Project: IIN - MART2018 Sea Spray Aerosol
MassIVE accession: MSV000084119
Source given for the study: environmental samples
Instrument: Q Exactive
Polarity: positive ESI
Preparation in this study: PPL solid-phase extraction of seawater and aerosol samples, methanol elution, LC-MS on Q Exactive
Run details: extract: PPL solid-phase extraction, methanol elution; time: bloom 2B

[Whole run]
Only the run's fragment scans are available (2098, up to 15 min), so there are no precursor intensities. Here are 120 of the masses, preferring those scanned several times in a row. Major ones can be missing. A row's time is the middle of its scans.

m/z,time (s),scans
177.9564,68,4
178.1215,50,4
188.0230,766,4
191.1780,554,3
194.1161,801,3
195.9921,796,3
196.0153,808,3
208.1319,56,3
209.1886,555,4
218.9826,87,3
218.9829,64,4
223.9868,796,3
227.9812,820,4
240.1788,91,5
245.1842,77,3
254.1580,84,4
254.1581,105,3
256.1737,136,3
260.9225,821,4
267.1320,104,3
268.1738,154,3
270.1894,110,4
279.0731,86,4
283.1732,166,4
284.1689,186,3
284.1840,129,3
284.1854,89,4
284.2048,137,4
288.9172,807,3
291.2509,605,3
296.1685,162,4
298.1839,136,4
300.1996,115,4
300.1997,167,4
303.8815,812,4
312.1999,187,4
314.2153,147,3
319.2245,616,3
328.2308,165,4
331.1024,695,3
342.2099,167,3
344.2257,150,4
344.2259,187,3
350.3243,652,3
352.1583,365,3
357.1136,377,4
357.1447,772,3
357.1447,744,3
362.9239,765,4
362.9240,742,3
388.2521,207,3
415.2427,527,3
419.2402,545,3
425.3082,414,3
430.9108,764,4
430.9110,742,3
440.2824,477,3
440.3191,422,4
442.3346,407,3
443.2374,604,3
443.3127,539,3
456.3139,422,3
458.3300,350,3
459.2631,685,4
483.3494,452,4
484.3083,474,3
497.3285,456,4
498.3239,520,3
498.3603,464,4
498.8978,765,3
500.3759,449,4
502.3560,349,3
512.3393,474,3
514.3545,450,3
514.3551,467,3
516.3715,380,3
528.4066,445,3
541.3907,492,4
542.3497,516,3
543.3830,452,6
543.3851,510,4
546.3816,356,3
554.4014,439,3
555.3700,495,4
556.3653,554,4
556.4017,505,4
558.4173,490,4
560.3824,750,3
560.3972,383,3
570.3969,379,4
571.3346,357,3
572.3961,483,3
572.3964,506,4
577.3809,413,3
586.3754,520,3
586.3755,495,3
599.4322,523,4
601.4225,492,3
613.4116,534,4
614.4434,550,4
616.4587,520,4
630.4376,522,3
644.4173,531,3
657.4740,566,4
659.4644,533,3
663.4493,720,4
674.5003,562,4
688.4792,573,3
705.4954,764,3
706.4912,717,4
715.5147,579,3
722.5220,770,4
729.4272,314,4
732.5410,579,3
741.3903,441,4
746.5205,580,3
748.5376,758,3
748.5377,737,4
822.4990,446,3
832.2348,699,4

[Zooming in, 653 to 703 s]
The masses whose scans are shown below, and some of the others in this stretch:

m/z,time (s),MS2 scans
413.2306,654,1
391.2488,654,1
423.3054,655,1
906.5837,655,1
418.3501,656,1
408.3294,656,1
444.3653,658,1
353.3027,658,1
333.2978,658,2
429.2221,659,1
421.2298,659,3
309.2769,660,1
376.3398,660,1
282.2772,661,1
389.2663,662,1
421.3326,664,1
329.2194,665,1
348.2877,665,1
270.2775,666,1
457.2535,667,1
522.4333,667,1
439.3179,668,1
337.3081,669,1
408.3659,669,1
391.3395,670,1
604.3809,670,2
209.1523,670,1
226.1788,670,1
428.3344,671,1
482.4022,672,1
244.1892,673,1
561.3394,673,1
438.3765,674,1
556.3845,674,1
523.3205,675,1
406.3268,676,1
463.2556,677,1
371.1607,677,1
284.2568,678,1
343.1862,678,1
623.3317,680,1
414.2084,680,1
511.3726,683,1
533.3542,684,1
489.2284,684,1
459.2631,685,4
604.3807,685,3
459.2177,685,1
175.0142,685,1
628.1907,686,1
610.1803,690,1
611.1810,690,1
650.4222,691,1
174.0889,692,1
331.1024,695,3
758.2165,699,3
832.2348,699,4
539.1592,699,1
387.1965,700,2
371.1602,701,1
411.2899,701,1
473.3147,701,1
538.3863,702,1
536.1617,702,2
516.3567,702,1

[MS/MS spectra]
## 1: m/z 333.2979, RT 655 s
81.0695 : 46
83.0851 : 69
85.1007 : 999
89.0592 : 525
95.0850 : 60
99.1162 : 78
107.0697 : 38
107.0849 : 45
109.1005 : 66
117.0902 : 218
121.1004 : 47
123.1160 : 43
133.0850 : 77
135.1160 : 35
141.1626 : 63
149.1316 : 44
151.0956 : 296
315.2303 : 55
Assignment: C19H41O4+; most likely C19H40O4 as [M+H]+. No structure assigned. Likely class: Organooxygen compounds.
Ranked candidates for C19H40O4 [M+H]+:
1-[1-(1-decoxypropan-2-yloxy)propan-2-yloxy]propan-2-ol, CCCCCCCCCCOCC(C)OCC(C)OCC(C)O, p=26%
2-[2-(2-tridecoxyethoxy)ethoxy]ethanol, CCCCCCCCCCCCCOCCOCCOCCO, p=11%
CC(CO)OCC(C)OCC(C)OC(C)(C)C(C)CC(C)(C)C, p=3%
other, p=60%
Fragment ions:
81.0695 C6H9+
83.0851 C6H11+
85.1007 C6H13+
95.0850 C7H11+
99.1162 C7H15+
107.0849 C8H11+
109.1005 C8H13+
117.0902 C6H13O2+
121.1004 C9H13+
123.1160 C9H15+
141.1626 C10H21+ (C9H20O4 lost)
149.1316 C11H17+
151.0956 C6H15O4+ (C13H26 lost)

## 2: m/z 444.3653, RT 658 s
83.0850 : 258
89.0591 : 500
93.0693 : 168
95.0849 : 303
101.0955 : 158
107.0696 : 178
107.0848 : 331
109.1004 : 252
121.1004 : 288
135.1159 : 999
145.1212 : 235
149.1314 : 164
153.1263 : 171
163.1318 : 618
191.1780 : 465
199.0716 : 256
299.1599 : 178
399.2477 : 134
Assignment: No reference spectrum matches. Candidate ion formulas, none certain: C25H50NO5+, score 0.73. If C25H50NO5+: peaks explained: 191.1780 C14H23+, 163.1318 C8H19O3+, 153.1263 C10H17O+, 149.1314 C11H17+, 145.1212 C8H17O2+, 135.1159 C10H15+, 121.1004 C9H13+, 109.1004 C8H13+, 107.0848 C8H11+, 107.0696 C4H11O3+, 101.0955 C6H13O+, 95.0849 C7H11+, 93.0693 C7H9+, 83.0850 C6H11+.

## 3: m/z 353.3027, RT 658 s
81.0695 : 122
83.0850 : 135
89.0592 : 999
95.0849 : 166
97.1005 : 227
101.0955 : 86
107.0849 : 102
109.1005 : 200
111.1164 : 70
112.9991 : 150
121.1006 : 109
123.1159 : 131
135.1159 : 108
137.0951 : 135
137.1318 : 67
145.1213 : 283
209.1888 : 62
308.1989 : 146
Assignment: C22H41O3+; most likely C22H40O3 as [M+H]+. No structure assigned.
Fragment ions:
81.0695 C6H9+
83.0850 C6H11+
95.0849 C7H11+
97.1005 C7H13+
101.0955 C6H13O+
107.0849 C8H11+
109.1005 C8H13+
111.1164 C8H15+
121.1006 C9H13+
123.1159 C9H15+
135.1159 C10H15+
137.0951 C9H13O+
137.1318 C10H17+
145.1213 C8H17O2+
209.1888 C14H25O+ (C8H16O2 lost)

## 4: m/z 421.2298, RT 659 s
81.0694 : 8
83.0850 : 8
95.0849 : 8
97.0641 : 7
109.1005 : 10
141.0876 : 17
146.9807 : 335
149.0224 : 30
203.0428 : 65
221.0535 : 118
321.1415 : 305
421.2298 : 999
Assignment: C18H39NaO7P+; most likely C18H39O7P as [M+Na]+. No structure assigned. Likely class: Organic phosphoric acids and derivatives.
Ranked candidates for C18H39O7P [M+Na]+:
Tri(butoxyethyl)phosphate, CCCCOCCOP(=O)(OCCOCCCC)OCCOCCCC, p=17%
other, p=83%
Fragment ions:
141.0876 C6H14NaO2+
146.9807 C2H5NaO4P+
203.0428 C6H13NaO4P+
221.0535 C6H15NaO5P+
321.1415 C12H27NaO6P+ (C6H12O lost)
421.2298 C18H39NaO7P+ (precursor)

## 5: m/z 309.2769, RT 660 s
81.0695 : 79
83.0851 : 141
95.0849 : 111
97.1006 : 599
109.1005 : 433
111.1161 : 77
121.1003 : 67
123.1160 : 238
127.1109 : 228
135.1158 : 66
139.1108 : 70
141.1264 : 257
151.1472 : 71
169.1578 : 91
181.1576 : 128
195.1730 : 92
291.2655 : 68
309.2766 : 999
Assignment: The ion is C20H37O2+.
Fragment ions:
81.0695 C6H9+
83.0851 C6H11+
95.0849 C7H11+
97.1006 C7H13+
109.1005 C8H13+
111.1161 C8H15+ (C12H22O2 lost)
121.1003 C9H13+ (C11H24O2 lost)
123.1160 C9H15+ (C11H22O2 lost)
127.1109 C8H15O+ (C12H22O lost)
135.1158 C10H15+ (C10H22O2 lost)
139.1108 C9H15O+ (C11H22O lost)
141.1264 C9H17O+ (C11H20O lost)
151.1472 C11H19+ (C9H18O2 lost)
169.1578 C11H21O+ (C9H16O lost)
181.1576 C12H21O+ (C8H16O lost)
195.1730 C13H23O+ (C7H14O lost)
291.2655 C20H35O+ (H2O lost)
309.2766 C20H37O2+ (precursor)

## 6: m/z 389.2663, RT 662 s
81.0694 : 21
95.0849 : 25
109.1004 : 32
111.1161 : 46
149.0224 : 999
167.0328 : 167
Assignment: The ion is C24H37O4+. Likely class: Benzene and substituted derivatives.
Ranked candidates for C24H36O4 [M+H]+:
2-O-(2-cyclohexylethyl) 1-O-octyl benzene-1,2-dicarboxylate, CCCCCCCCOC(=O)c1ccccc1C(=O)OCCC1CCCCC1, p=12%
2-O-(2-ethylcyclohexyl) 1-O-octyl benzene-1,2-dicarboxylate, CCCCCCCCOC(=O)c1ccccc1C(=O)OC1CCCCC1CC, p=6%
CCCCC(CC)COC(=O)c1ccccc1C(=O)OCCC1CCCCC1, p=6%
other, p=76%
Fragment ions:
111.1161 C8H15+
149.0224 C8H5O3+
167.0328 C8H7O4+

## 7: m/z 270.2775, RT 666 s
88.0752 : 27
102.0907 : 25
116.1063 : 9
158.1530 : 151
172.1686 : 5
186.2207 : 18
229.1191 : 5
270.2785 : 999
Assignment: The ion is C17H36NO+.
Ranked candidates for C17H35NO [M+H]+:
N-octylnonanamide, CCCCCCCCNC(=O)CCCCCCCC, p=21%
other, p=79%
Fragment ions:
88.0752 C4H10NO+ (C13H26 lost)
102.0907 C5H12NO+ (C12H24 lost)
116.1063 C6H14NO+ (C11H22 lost)
158.1530 C9H20NO+ (C8H16 lost)
186.2207 C12H28N+ (C5H8O lost)
270.2785 C17H36NO+ (precursor)

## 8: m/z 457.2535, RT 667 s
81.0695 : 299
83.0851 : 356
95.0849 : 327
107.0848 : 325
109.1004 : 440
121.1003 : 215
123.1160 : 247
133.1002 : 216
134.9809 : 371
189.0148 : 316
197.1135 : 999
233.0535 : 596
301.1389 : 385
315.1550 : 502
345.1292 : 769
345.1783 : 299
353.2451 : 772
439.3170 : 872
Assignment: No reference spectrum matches. Formula: undetermined. By mass alone: 133.1002 C10H13+, 123.1160 C9H15+, 121.1003 C9H13+, 109.1004 C8H13+, 107.0848 C8H11+, 95.0849 C7H11+, 83.0851 C6H11+, 81.0695 C6H9+.

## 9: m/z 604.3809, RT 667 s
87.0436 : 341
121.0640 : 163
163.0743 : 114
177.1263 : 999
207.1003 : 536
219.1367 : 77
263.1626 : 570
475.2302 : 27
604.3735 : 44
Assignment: Likely Cc1cc(CCC(=O)OCCOCCOCCOC(=O)CCc2cc(C)c(O)c(C(C)(C)C)c2)cc(C(C)(C)C)c1O (C34H50O8, [M+NH4]+). Likely class: Benzene and substituted derivatives.
Ranked candidates for C34H50O8 [M+NH4]+:
Cc1cc(CCC(=O)OCCOCCOCCOC(=O)CCc2cc(C)c(O)c(C(C)(C)C)c2)cc(C(C)(C)C)c1O, p=85%
other, p=15%
Fragment ions:
87.0436 C4H7O2+
121.0640 C8H9O+
163.0743 C10H11O2+
177.1263 C12H17O+ from *Cc1cc(C)c(O)c(C(C)(C)C)c1
207.1003 C12H15O3+
219.1367 C14H19O2+ from *C(=O)CCc1cc(C)c(O)c(C(C)(C)C)c1
263.1626 C16H23O3+ from *CCOC(=O)CCc1cc(C)c(O)c(C(C)(C)C)c1
604.3735 C34H54NO8+ (precursor)

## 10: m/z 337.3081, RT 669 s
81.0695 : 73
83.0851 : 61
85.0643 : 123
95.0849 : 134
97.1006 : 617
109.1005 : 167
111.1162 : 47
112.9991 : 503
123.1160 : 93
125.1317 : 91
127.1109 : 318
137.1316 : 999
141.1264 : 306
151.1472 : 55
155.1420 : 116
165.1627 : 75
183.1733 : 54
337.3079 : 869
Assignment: The ion is C22H41O2+.
Fragment ions:
81.0695 C6H9+
83.0851 C6H11+
85.0643 C5H9O+
95.0849 C7H11+
97.1006 C7H13+
109.1005 C8H13+
111.1162 C8H15+
123.1160 C9H15+
125.1317 C9H17+
127.1109 C8H15O+
137.1316 C10H17+
141.1264 C9H17O+ (C13H24O lost)
151.1472 C11H19+ (C11H22O2 lost)
155.1420 C10H19O+ (C12H22O lost)
165.1627 C12H21+ (C10H20O2 lost)
183.1733 C12H23O+ (C10H18O lost)
337.3079 C22H41O2+ (precursor)

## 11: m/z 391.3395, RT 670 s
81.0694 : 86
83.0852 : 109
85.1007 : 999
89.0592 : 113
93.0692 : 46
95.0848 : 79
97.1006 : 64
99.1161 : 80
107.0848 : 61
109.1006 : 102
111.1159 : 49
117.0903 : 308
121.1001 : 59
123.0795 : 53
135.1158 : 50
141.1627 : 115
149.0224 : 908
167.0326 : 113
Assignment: C22H47O5+; most likely C22H46O5 as [M+H]+. No structure assigned. Likely class: Organooxygen compounds.
Ranked candidates for C22H46O5 [M+H]+:
2-[2-[2-(2-tetradecoxyethoxy)ethoxy]ethoxy]ethanol, CCCCCCCCCCCCCCOCCOCCOCCOCCO, p=8%
CCCCCCCCCCOCC(C)OCC(C)OCC(C)OCC(C)O, p=4%
other, p=88%
Fragment ions:
81.0694 C6H9+
83.0852 C6H11+
85.1007 C6H13+
93.0692 C7H9+
95.0848 C7H11+
97.1006 C7H13+
99.1161 C7H15+
107.0848 C8H11+
109.1006 C8H13+
111.1159 C8H15+
117.0903 C6H13O2+
121.1001 C9H13+
123.0795 C8H11O+
135.1158 C10H15+
141.1627 C10H21+

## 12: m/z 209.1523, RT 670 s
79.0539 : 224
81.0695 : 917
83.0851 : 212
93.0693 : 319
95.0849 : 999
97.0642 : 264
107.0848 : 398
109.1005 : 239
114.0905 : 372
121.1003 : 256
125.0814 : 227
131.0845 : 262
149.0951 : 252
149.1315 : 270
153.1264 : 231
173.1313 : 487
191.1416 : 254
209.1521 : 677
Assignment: The ion is C13H21O2+.
Fragment ions:
79.0539 C6H7+ (C7H14O2 lost)
81.0695 C6H9+ (C7H12O2 lost)
83.0851 C6H11+ (C7H10O2 lost)
93.0693 C7H9+ (C6H12O2 lost)
95.0849 C7H11+ (C6H10O2 lost)
97.0642 C6H9O+ (C7H12O lost)
107.0848 C8H11+ (C5H10O2 lost)
109.1005 C8H13+ (C5H8O2 lost)
121.1003 C9H13+ (C4H8O2 lost)
131.0845 C10H11+
149.0951 C10H13O+ (C3H8O lost)
149.1315 C11H17+ (C2H4O2 lost)
153.1264 C10H17O+ (C3H4O lost)
173.1313 C13H17+ (2 H2O lost)
191.1416 C13H19O+ (H2O lost)
209.1521 C13H21O2+ (precursor)

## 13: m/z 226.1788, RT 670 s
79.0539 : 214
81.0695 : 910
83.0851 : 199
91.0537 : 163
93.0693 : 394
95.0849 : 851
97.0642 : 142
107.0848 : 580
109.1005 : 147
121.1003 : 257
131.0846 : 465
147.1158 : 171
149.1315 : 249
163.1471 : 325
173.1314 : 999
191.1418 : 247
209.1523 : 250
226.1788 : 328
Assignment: Level 3: related to the [M+H-H2O]+ ion of Brassylic acid, O=C(O)CCCCCCCCCCCC(=O)O, with +HN -O (-0.9840 Da). That gives C13H24NO2+. Reads as O replaced by NH (such as acid to amide). The scaffold is a hypothesis.
Fragment ions:
79.0539 C6H7+ (C7H17NO2 lost)
81.0695 C6H9+ (C7H15NO2 lost)
83.0851 C6H11+ (C7H13NO2 lost)
91.0537 C7H7+
93.0693 C7H9+ (C6H15NO2 lost)
95.0849 C7H11+ (C6H13NO2 lost)
97.0642 C6H9O+ (C7H15NO lost)
107.0848 C8H11+ (C5H13NO2 lost)
109.1005 C8H13+ (C5H11NO2 lost)
121.1003 C9H13+ (C4H11NO2 lost)
131.0846 C10H11+
147.1158 C11H15+
149.1315 C11H17+ (C2H7NO2 lost)
163.1471 C12H19+ (CH5NO2 lost)
173.1314 C13H17+ (2 H2O + NH3 lost)
191.1418 C13H19O+ (H2O + NH3 lost)
209.1523 C13H21O2+ (NH3 lost)
226.1788 C13H24NO2+ (precursor)

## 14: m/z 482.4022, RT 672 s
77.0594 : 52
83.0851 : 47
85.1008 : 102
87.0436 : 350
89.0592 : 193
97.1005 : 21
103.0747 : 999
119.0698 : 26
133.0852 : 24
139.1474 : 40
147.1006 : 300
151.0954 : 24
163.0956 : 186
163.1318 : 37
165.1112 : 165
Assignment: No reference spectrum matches. Formula: undetermined. By mass alone: 165.1112 C7H17O4+, 163.0956 C7H15O4+, 147.1006 C7H15O3+, 103.0747 C5H11O2+, 89.0592 C4H9O2+, 87.0436 C4H7O2+, 85.1008 C6H13+, 77.0594 C3H9O2+. Possible markers: 89.0592 (polyethylene glycol unit).

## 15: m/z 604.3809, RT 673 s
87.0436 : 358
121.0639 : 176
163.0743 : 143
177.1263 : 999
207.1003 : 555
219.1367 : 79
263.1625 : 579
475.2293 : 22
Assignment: Likely Cc1cc(CCC(=O)OCCOCCOCCOC(=O)CCc2cc(C)c(O)c(C(C)(C)C)c2)cc(C(C)(C)C)c1O (C34H50O8, [M+NH4]+). Likely class: Benzene and substituted derivatives.
Ranked candidates for C34H50O8 [M+NH4]+:
Cc1cc(CCC(=O)OCCOCCOCCOC(=O)CCc2cc(C)c(O)c(C(C)(C)C)c2)cc(C(C)(C)C)c1O, p=85%
other, p=15%
Fragment ions:
87.0436 C4H7O2+
121.0639 C8H9O+
163.0743 C10H11O2+
177.1263 C12H17O+ from *Cc1cc(C)c(O)c(C(C)(C)C)c1
207.1003 C12H15O3+
219.1367 C14H19O2+ from *C(=O)CCc1cc(C)c(O)c(C(C)(C)C)c1
263.1625 C16H23O3+ from *CCOC(=O)CCc1cc(C)c(O)c(C(C)(C)C)c1

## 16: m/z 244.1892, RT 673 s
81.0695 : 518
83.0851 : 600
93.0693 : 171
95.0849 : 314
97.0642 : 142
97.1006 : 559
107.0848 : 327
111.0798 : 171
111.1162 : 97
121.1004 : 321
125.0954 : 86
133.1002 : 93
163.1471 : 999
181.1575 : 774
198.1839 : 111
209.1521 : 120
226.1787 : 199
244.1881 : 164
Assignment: The ion is C13H26NO3+.
Fragment ions:
81.0695 C6H9+ (C7H17NO3 lost)
83.0851 C6H11+ (C7H15NO3 lost)
93.0693 C7H9+
95.0849 C7H11+ (C6H15NO3 lost)
97.0642 C6H9O+ (C7H17NO2 lost)
97.1006 C7H13+ (C6H13NO3 lost)
107.0848 C8H11+
111.0798 C7H11O+ (C6H15NO2 lost)
111.1162 C8H15+ (C5H11NO3 lost)
121.1004 C9H13+
125.0954 C8H13O+ (C5H13NO2 lost)
133.1002 C10H13+
163.1471 C12H19+
181.1575 C12H21O+ (CH5NO2 lost)
198.1839 C12H24NO+ (CH2O2 lost)
209.1521 C13H21O2+ (H2O + NH3 lost)
226.1787 C13H24NO2+ (H2O lost)
244.1881 C13H26NO3+ (precursor)

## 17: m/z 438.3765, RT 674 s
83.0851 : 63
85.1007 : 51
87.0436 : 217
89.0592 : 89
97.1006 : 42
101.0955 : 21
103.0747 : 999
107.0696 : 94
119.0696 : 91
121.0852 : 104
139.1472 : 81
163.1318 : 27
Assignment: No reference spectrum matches. Formula: undetermined. By mass alone: 139.1472 C10H19+, 121.0852 C5H13O3+, 119.0696 C5H11O3+, 107.0696 C4H11O3+, 103.0747 C5H11O2+, 89.0592 C4H9O2+, 87.0436 C4H7O2+, 85.1007 C6H13+, 83.0851 C6H11+.

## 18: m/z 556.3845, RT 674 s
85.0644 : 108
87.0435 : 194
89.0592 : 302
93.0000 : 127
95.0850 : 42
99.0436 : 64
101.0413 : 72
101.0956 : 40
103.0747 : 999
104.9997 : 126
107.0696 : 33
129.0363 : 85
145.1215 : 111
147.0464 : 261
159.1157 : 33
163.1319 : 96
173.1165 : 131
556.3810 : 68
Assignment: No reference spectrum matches. Formula: undetermined. By mass alone: 173.1165 C9H17O3+, 163.1319 C8H19O3+, 145.1215 C8H17O2+, 103.0747 C5H11O2+, 99.0436 C5H7O2+, 89.0592 C4H9O2+, 87.0435 C4H7O2+, 85.0644 C5H9O+. Possible markers: 89.0592 (polyethylene glycol unit).

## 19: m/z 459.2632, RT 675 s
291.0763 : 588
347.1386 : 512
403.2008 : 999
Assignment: Best ion formula, uncertain: C27H40O4P+.
Fragment ions:
291.0763 C15H16O4P+ (C12H24 lost)
347.1386 C19H24O4P+ (C8H16 lost)
403.2008 C23H32O4P+ (C4H8 lost)

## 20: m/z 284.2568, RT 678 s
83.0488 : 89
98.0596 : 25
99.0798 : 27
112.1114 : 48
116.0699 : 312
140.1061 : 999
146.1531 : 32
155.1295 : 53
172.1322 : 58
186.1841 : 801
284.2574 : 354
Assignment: C17H34NO2+; most likely C17H33NO2 as [M+H]+. No structure assigned.
Ranked candidates for C17H33NO2 [M+H]+:
2,2,6,6-tetramethyl-1-octoxypiperidin-4-one, CCCCCCCCON1C(C)(C)CC(=O)CC1(C)C, p=45%
2,2,6,6-tetramethyl-1-octan-2-yloxypiperidin-4-one, CCCCCCC(C)ON1C(C)(C)CC(=O)CC1(C)C, p=3%
other, p=52%
Fragment ions:
83.0488 C5H7O+
112.1114 C7H14N+ (C10H20O2 lost)
116.0699 C5H10NO2+ (C12H24 lost)
140.1061 C8H14NO+ (C9H20O lost)
172.1322 C9H18NO2+ (C8H16 lost)
186.1841 C11H24NO+ (C6H10O lost)
284.2574 C17H34NO2+ (precursor)

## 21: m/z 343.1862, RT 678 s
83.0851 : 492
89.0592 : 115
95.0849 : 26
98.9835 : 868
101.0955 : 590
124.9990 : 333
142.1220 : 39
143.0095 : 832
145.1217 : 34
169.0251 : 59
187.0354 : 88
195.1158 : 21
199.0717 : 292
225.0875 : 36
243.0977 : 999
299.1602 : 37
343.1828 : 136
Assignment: [M+H]+ of C14H31O7P; a weak lead is bis(2-butoxyethyl) 2-hydroxyethyl phosphate, CCCCOCCOP(=O)(OCCO)OCCOCCCC or something close to it. Likely class: Organic phosphoric acids and derivatives.
Ranked candidates for C14H31O7P [M+H]+:
bis(2-butoxyethyl) 2-hydroxyethyl phosphate, CCCCOCCOP(=O)(OCCO)OCCOCCCC, p=37%
CCCCOCCOCCOP(=O)(O)OCCOCCCC (in silico), p=5%
other, p=58%
Fragment ions:
83.0851 C6H11+
89.0592 C4H9O2+
98.9835 H4O4P+
101.0955 C6H13O+
124.9990 C2H6O4P+
143.0095 C2H8O5P+
169.0251 C4H10O5P+ (C10H22O2 lost)
187.0354 C4H12O6P+ (C10H20O lost)
199.0717 C6H16O5P+ (C8H16O2 lost)
243.0977 C8H20O6P+ (C6H12O lost)
343.1828 C14H32O7P+ (precursor)

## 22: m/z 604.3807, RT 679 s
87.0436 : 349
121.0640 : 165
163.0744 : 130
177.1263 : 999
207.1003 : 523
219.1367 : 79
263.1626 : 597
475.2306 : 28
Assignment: Likely Cc1cc(CCC(=O)OCCOCCOCCOC(=O)CCc2cc(C)c(O)c(C(C)(C)C)c2)cc(C(C)(C)C)c1O (C34H50O8, [M+NH4]+). Likely class: Benzene and substituted derivatives.
Ranked candidates for C34H50O8 [M+NH4]+:
Cc1cc(CCC(=O)OCCOCCOCCOC(=O)CCc2cc(C)c(O)c(C(C)(C)C)c2)cc(C(C)(C)C)c1O, p=85%
other, p=15%
Fragment ions:
87.0436 C4H7O2+
121.0640 C8H9O+
163.0744 C10H11O2+
177.1263 C12H17O+ from *Cc1cc(C)c(O)c(C(C)(C)C)c1
207.1003 C12H15O3+
219.1367 C14H19O2+ from *C(=O)CCc1cc(C)c(O)c(C(C)(C)C)c1
263.1626 C16H23O3+ from *CCOC(=O)CCc1cc(C)c(O)c(C(C)(C)C)c1

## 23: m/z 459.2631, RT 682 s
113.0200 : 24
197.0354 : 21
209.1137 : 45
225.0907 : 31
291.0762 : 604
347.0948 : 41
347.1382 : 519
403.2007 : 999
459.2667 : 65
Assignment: Best ion formula, uncertain: C27H40O4P+.
Fragment ions:
291.0762 C15H16O4P+ (C12H24 lost)
347.1382 C19H24O4P+ (C8H16 lost)
403.2007 C23H32O4P+ (C4H8 lost)
459.2667 C27H40O4P+ (precursor)

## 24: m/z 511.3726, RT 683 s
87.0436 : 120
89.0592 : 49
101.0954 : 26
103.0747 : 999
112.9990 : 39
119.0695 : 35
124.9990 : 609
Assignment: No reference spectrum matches. Candidate ion formulas, none certain: C26H56O7P+, score 0.59; C31H52NaO4+, score 0.37. If right, neutral C26H55O7P, [M+H]+. If C26H56O7P+: fragments: 124.9990 C2H6O4P+, 103.0747 C5H11O2+, 87.0436 C4H7O2+.

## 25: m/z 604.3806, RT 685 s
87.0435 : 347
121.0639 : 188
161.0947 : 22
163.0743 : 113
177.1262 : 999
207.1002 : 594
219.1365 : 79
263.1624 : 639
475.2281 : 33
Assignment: Likely Cc1cc(CCC(=O)OCCOCCOCCOC(=O)CCc2cc(C)c(O)c(C(C)(C)C)c2)cc(C(C)(C)C)c1O (C34H50O8, [M+NH4]+). Likely class: Benzene and substituted derivatives.
Ranked candidates for C34H50O8 [M+NH4]+:
Cc1cc(CCC(=O)OCCOCCOCCOC(=O)CCc2cc(C)c(O)c(C(C)(C)C)c2)cc(C(C)(C)C)c1O, p=85%
other, p=15%
Fragment ions:
87.0435 C4H7O2+
121.0639 C8H9O+
163.0743 C10H11O2+
177.1262 C12H17O+ from *Cc1cc(C)c(O)c(C(C)(C)C)c1
207.1002 C12H15O3+
219.1365 C14H19O2+ from *C(=O)CCc1cc(C)c(O)c(C(C)(C)C)c1
263.1624 C16H23O3+ from *CCOC(=O)CCc1cc(C)c(O)c(C(C)(C)C)c1

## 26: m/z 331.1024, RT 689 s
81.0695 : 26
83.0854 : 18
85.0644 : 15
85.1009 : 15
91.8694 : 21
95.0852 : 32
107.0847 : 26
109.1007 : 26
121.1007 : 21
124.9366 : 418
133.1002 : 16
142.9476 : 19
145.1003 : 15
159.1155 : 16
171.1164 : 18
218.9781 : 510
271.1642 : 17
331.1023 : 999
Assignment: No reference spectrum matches. Formula: undetermined. By mass alone: 109.1007 C8H13+, 107.0847 C8H11+, 95.0852 C7H11+, 81.0695 C6H9+.

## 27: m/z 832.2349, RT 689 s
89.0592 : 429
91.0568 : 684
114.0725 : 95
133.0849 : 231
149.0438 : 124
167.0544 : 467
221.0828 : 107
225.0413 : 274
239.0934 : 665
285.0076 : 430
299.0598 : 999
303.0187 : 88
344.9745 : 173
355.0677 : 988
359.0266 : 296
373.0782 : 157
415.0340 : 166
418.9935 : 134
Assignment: Likely siloxane background ion.

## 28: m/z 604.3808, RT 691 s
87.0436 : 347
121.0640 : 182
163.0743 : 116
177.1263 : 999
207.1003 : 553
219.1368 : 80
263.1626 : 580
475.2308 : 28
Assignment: Likely Cc1cc(CCC(=O)OCCOCCOCCOC(=O)CCc2cc(C)c(O)c(C(C)(C)C)c2)cc(C(C)(C)C)c1O (C34H50O8, [M+NH4]+). Likely class: Benzene and substituted derivatives.
Ranked candidates for C34H50O8 [M+NH4]+:
Cc1cc(CCC(=O)OCCOCCOCCOC(=O)CCc2cc(C)c(O)c(C(C)(C)C)c2)cc(C(C)(C)C)c1O, p=85%
other, p=15%
Fragment ions:
87.0436 C4H7O2+
121.0640 C8H9O+
163.0743 C10H11O2+
177.1263 C12H17O+ from *Cc1cc(C)c(O)c(C(C)(C)C)c1
207.1003 C12H15O3+
219.1368 C14H19O2+ from *C(=O)CCc1cc(C)c(O)c(C(C)(C)C)c1
263.1626 C16H23O3+ from *CCOC(=O)CCc1cc(C)c(O)c(C(C)(C)C)c1

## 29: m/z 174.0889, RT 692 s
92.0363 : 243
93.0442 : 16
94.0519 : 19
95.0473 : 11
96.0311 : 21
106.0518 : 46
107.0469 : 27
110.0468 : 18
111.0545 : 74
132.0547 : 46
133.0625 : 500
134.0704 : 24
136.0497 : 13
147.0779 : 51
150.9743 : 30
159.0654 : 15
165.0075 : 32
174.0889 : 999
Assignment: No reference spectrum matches. Formula: undetermined. Mass differences fit HCN to 147.0779. By mass alone: 132.0547 C7H6N3+.

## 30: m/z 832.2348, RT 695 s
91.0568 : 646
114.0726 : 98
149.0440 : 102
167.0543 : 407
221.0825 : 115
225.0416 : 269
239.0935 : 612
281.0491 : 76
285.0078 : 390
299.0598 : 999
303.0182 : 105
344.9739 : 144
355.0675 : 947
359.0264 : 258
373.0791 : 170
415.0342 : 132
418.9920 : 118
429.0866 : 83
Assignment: Likely siloxane background ion.

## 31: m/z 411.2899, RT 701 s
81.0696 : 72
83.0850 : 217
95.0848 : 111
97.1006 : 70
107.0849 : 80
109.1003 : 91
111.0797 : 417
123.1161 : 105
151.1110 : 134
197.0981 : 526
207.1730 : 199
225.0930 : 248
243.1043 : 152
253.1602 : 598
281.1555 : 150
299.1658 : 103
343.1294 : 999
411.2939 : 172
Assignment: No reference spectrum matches. Formula: undetermined. By mass alone: 151.1110 C10H15O+, 123.1161 C9H15+, 111.0797 C7H11O+, 109.1003 C8H13+, 107.0849 C8H11+, 97.1006 C7H13+, 95.0848 C7H11+, 83.0850 C6H11+, 81.0696 C6H9+.

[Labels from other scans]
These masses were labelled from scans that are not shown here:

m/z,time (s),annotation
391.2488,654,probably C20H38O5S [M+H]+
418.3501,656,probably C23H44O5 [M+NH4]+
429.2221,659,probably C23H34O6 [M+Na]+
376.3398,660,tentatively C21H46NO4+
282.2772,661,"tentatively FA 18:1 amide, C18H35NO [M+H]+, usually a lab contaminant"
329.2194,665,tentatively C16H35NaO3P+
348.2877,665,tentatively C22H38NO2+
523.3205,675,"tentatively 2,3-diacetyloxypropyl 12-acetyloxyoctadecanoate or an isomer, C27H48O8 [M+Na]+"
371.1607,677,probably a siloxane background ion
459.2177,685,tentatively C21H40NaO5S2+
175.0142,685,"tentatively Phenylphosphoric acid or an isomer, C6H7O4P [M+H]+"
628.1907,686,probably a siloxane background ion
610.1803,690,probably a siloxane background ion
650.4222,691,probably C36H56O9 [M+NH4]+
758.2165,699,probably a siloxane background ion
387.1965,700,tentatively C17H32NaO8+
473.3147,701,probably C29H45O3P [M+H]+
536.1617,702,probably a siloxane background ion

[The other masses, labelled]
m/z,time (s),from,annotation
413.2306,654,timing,probably [M+Na]+ of the molecule that gives 391.2488 (C20H38O5S)
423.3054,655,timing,probably [M+Na]+ of the molecule that gives 418.3501 (C23H44O5)
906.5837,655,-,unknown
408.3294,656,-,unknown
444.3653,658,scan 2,unknown
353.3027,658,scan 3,probably C22H40O3 [M+H]+
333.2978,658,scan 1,probably C19H40O4 [M+H]+
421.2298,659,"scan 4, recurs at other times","probably C18H39O7P [M+Na]+ (perhaps background, or a peak's tail)"
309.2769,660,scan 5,C20H37O2+
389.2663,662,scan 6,C24H37O4+
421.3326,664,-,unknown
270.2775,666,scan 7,C17H36NO+
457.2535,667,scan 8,unknown
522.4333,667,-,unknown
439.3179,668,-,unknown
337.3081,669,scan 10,C22H41O2+
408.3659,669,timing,probably [M+NH4]+ of the molecule that gives 391.3395 (C22H46O5)
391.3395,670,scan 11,probably C22H46O5 [M+H]+
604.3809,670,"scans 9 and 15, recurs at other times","likely Cc1cc(CCC(=O)OCCOCCOCCOC(=O)CCc2cc(C)c(O)c(C(C)(C)C)c2)cc(C(C)(C)C)c1O, C34H50O8 [M+NH4]+, usually a lab contaminant (perhaps background, or a peak's tail)"
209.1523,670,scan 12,C13H21O2+
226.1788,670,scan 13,C13H24NO2+
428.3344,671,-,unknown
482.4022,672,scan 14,unknown
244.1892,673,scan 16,C13H26NO3+
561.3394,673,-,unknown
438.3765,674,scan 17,unknown
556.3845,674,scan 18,unknown
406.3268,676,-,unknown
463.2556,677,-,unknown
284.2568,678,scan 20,probably C17H33NO2 [M+H]+
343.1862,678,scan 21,"tentatively bis(2-butoxyethyl) 2-hydroxyethyl phosphate or an isomer, C14H31O7P [M+H]+, usually a lab contaminant"
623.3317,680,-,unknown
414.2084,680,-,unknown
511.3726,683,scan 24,unknown
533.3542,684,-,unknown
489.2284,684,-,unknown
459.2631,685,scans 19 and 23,tentatively C27H40O4P+
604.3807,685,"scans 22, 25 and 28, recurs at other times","likely Cc1cc(CCC(=O)OCCOCCOCCOC(=O)CCc2cc(C)c(O)c(C(C)(C)C)c2)cc(C(C)(C)C)c1O, C34H50O8 [M+NH4]+, usually a lab contaminant (perhaps background, or a peak's tail)"
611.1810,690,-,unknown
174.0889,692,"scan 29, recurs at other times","unknown (perhaps background, or a peak's tail)"
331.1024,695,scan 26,unknown
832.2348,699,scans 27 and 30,probably a siloxane background ion
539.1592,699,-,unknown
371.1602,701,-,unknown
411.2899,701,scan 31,unknown
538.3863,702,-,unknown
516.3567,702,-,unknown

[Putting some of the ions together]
- At 654 s, 2 masses probably come from one molecule, C20H38O5S: 391.2488 [M+H]+ and 413.2306 [M+Na]+.
- At 656 s, 2 masses probably come from one molecule, C23H44O5: 418.3501 [M+NH4]+ and 423.3054 [M+Na]+.
- At 670 s, 2 masses probably come from one molecule, C22H46O5: 391.3395 [M+H]+ and 408.3659 [M+NH4]+.